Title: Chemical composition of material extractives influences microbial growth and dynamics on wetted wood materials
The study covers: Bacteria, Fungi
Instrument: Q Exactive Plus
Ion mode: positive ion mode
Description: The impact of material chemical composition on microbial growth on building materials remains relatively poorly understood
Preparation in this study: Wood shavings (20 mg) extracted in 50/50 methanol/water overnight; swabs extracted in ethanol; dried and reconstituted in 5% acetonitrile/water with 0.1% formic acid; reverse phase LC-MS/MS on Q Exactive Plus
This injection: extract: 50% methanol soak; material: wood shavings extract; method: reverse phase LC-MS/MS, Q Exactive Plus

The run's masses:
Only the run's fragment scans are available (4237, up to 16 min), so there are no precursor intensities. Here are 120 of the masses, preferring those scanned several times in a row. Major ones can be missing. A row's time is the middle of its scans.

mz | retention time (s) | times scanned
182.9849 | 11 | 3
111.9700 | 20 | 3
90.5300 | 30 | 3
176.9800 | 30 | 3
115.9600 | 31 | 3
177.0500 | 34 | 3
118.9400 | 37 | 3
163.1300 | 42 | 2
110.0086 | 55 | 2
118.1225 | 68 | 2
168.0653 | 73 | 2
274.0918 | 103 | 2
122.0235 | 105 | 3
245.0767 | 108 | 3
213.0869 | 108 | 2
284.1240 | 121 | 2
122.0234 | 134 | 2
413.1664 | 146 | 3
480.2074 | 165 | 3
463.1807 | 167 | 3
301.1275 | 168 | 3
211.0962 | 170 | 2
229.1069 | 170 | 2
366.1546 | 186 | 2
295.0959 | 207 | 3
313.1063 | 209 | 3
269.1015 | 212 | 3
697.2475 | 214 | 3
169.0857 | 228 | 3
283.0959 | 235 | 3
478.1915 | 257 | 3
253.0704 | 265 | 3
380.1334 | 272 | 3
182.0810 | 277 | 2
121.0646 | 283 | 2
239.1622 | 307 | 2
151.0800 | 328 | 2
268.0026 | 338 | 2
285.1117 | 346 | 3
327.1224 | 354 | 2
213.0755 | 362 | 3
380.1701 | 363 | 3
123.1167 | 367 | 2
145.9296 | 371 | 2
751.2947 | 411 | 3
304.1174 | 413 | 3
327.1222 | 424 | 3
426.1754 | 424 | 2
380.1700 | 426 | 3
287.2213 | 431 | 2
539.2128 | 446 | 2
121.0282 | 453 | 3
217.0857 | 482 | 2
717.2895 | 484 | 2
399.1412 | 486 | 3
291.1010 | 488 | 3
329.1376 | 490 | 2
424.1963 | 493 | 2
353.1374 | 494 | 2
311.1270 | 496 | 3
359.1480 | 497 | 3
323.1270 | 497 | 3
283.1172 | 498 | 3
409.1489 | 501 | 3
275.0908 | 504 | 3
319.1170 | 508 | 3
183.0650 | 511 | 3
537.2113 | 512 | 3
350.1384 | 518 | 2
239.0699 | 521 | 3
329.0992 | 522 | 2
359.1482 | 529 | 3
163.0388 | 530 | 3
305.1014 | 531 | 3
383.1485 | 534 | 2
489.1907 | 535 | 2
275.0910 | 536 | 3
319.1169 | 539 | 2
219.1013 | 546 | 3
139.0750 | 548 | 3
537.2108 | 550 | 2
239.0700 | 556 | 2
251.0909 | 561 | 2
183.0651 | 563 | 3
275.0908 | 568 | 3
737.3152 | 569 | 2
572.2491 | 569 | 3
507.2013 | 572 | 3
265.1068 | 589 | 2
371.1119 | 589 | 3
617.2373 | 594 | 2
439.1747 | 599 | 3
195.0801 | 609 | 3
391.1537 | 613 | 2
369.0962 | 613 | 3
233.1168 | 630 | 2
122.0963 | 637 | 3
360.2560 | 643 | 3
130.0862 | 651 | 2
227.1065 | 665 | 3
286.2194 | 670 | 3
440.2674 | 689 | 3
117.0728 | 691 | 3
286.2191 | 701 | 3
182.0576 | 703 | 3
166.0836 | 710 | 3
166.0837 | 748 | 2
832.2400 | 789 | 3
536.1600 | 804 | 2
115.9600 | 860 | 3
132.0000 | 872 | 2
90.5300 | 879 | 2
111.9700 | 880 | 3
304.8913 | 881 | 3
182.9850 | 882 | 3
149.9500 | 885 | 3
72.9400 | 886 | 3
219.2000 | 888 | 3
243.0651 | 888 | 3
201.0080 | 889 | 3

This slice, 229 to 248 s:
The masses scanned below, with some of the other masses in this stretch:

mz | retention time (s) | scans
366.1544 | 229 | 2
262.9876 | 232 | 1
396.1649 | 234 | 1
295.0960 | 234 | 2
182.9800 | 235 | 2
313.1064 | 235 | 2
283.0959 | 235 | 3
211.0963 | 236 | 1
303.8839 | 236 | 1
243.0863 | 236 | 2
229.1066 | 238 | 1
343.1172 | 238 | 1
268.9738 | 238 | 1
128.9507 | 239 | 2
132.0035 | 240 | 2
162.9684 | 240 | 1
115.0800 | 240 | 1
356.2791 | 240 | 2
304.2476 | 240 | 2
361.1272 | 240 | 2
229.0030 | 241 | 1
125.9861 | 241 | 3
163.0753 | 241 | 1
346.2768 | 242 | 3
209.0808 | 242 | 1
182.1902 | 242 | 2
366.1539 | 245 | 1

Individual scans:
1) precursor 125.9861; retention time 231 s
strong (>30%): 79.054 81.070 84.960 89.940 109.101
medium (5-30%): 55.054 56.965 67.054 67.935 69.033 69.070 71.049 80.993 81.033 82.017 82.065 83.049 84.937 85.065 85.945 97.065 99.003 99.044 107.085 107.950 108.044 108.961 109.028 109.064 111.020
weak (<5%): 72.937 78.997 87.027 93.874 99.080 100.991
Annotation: Unassigned.

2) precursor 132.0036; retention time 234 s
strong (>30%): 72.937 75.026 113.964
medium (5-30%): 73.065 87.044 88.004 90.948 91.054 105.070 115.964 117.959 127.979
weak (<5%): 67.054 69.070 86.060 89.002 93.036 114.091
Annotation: No confident match or formula.

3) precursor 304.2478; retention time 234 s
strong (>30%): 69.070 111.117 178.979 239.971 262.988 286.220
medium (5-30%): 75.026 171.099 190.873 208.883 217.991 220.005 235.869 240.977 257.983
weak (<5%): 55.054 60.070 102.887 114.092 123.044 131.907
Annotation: Likely formula C16H30O4 ([M+NH4]+, ion C16H34NO4+). Much of the strong signal is not assigned to this ion.

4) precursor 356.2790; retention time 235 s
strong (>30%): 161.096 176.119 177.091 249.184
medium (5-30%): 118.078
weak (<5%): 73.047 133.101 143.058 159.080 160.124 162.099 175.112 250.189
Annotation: Tentatively 1,4-bis(2-tert-butylperoxypropan-2-yl)benzene, CC(C)(C)OOC(C)(C)c1ccc(C(C)(C)OOC(C)(C)C)cc1 (C20H34O4, [M+NH4]+).
Candidates for C20H34O4 [M+NH4]+, with the chance of each: 1,4-bis(2-tert-butylperoxypropan-2-yl)benzene, CC(C)(C)OOC(C)(C)c1ccc(C(C)(C)OOC(C)(C)C)cc1, p=57%; none of these, p=43%
Peaks: 161.096 C11H13O+; 177.091 C11H13O2+

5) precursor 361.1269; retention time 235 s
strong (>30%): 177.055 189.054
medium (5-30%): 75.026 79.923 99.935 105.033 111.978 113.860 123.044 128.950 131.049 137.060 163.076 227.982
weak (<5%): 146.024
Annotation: Likely formula C19H20O7 ([M+H]+, ion C19H21O7+).
Peaks: 105.033 C7H5O+; 123.044 C7H7O2+; 131.049 C9H7O+; 137.060 C8H9O2+; 163.076 C10H11O2+; 177.055 C10H9O3+; 189.054 C11H9O3+

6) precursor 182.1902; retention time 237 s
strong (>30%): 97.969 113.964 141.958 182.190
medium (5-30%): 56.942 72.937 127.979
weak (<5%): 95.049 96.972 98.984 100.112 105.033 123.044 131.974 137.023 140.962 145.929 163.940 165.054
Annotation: Best ion formula, uncertain: C12H24N+. Another ion of the same compound would help confirm this. Much of the strong signal is not assigned to this ion.

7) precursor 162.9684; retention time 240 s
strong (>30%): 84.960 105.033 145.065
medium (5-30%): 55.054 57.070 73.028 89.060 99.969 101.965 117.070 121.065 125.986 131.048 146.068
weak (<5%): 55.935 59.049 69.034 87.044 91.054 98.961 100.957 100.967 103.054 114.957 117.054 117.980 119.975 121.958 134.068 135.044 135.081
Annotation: Unassigned.

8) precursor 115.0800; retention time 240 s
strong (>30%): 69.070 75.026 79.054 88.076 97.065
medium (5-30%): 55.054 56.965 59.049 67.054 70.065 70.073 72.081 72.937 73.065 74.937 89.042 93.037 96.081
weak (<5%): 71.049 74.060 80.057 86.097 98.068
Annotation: No annotation.

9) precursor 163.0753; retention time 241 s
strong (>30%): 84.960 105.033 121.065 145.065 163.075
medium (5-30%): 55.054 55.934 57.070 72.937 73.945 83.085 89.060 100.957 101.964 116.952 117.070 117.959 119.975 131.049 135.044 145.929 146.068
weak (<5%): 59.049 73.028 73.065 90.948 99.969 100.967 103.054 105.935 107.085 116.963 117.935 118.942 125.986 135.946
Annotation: Ion formula C10H11O2+; adduct and structure open. May be an in-source fragment.
Peaks: 55.054 C4H7+; 73.028 C3H5O2+; 105.033 C7H5O+; 117.070 C9H9+; 121.065 C8H9O+; 131.049 C9H7O+; 135.044 C8H7O2+; 145.065 C10H9O+; 163.075 precursor

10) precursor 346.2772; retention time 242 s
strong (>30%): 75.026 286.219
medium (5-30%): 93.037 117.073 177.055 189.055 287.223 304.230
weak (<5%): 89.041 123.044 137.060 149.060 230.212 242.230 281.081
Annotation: Neutral losses: C3H6 to 304.230. Ranked ion formulas (unconfirmed): C19H40NO2S+ 0.11.

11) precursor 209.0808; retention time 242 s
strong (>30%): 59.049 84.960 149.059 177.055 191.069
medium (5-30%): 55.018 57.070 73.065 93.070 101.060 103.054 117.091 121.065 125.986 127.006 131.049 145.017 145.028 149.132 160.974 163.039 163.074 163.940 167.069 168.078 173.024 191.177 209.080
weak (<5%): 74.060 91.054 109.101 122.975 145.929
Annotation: Ion formula C11H13O4+; adduct and structure open.
Candidates for C11H12O4 [M+H]+, with the chance of each: Sinapaldehyde, COc1cc(C=CC=O)cc(OC)c1O, p=19%; Methyl ferulate, COC(=O)C=Cc1ccc(O)c(OC)c1, p=6%; none of these, p=75%
Peaks: 55.018 C3H3O+; 57.070 C4H9+; 59.049 C3H7O+; 73.065 C4H9O+; 91.054 C7H7+; 93.070 C7H9+; 101.060 C5H9O2+; 103.054 C8H7+; 109.101 C8H13+; 121.065 C8H9O+; 131.049 C9H7O+; 145.028 C9H5O2+; 149.059 C9H9O2+; 163.039 C9H7O3+; 163.074 C10H11O2+; 167.069 C9H11O3+; 177.055 C10H9O3+; 191.069 C11H11O3+; 209.080 precursor

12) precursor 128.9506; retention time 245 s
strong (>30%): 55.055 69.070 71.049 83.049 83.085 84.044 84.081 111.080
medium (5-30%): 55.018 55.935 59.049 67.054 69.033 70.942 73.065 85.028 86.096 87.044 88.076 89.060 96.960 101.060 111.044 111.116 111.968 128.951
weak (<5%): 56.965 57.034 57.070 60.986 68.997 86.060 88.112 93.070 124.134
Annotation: No annotation.

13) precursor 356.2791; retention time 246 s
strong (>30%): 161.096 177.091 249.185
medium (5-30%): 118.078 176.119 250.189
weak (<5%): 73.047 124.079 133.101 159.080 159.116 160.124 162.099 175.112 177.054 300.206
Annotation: Tentatively 1,4-bis(2-tert-butylperoxypropan-2-yl)benzene, CC(C)(C)OOC(C)(C)c1ccc(C(C)(C)OOC(C)(C)C)cc1 (C20H34O4, [M+NH4]+).
Candidates for C20H34O4 [M+NH4]+, with the chance of each: 1,4-bis(2-tert-butylperoxypropan-2-yl)benzene, CC(C)(C)OOC(C)(C)c1ccc(C(C)(C)OOC(C)(C)C)cc1, p=57%; none of these, p=43%
Peaks: 161.096 C11H13O+; 175.112 C12H15O+; 177.091 C11H13O2+

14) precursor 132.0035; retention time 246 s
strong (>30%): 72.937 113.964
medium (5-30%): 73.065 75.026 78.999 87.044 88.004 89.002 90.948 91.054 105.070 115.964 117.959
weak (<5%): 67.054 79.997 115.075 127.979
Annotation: No annotation.

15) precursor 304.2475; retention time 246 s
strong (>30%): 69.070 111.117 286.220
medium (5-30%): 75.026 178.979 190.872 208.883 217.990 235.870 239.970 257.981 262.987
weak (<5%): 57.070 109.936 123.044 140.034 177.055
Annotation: Likely formula C16H30O4 ([M+NH4]+, ion C16H34NO4+).
Candidates for C16H30O4 [M+NH4]+, with the chance of each: 2,2,4-Trimethyl-1,3-pentadienol diisobutyrate, CC(C)C(=O)OCC(C)(C)C(OC(=O)C(C)C)C(C)C, p=35%; (3-butanoyloxy-2,2,4-trimethylpentyl) butanoate, CCCC(=O)OCC(C)(C)C(OC(=O)CCC)C(C)C, p=5%; 2,4,4-trimethylpentane-1,3-diyl bis(2-methylpropanoate), CC(C)C(=O)OCC(C)C(OC(=O)C(C)C)C(C)(C)C, p=4%; none of these, p=56%
Peaks: 69.070 C5H9+; 111.117 C8H15+; 123.044 C7H7O2+

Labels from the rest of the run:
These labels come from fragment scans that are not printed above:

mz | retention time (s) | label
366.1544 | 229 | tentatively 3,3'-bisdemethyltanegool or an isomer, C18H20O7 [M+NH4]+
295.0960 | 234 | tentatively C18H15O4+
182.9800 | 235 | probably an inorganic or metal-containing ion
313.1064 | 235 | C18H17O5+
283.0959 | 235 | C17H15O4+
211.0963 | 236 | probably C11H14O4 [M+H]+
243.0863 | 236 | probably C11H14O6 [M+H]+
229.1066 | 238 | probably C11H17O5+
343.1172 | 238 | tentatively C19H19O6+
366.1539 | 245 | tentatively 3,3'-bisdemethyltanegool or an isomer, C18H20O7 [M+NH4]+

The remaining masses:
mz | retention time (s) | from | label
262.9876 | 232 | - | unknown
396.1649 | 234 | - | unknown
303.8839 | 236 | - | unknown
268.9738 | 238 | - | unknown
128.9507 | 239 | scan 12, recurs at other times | unknown (perhaps background, or a peak's tail)
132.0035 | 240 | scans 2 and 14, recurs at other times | unknown (perhaps background, or a peak's tail)
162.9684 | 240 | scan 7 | unknown
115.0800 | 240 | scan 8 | unknown
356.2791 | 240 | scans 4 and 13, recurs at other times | tentatively 1,4-bis(2-tert-butylperoxypropan-2-yl)benzene, C20H34O4 [M+NH4]+, usually a lab contaminant (perhaps background, or a peak's tail)
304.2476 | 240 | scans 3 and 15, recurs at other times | probably C16H30O4 [M+NH4]+ (the spectrum may be mixed) (perhaps background, or a peak's tail)
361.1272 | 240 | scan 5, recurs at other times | probably C19H20O7 [M+H]+ (perhaps background, or a peak's tail)
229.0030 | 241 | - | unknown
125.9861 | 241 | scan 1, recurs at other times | unknown (perhaps background, or a peak's tail)
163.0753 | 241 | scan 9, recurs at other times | C10H11O2+ (perhaps background, or a peak's tail)
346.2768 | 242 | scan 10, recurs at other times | unknown (perhaps background, or a peak's tail)
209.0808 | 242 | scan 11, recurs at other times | C11H13O4+ (perhaps background, or a peak's tail)
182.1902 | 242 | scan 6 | tentatively C12H24N+ (the spectrum may be mixed)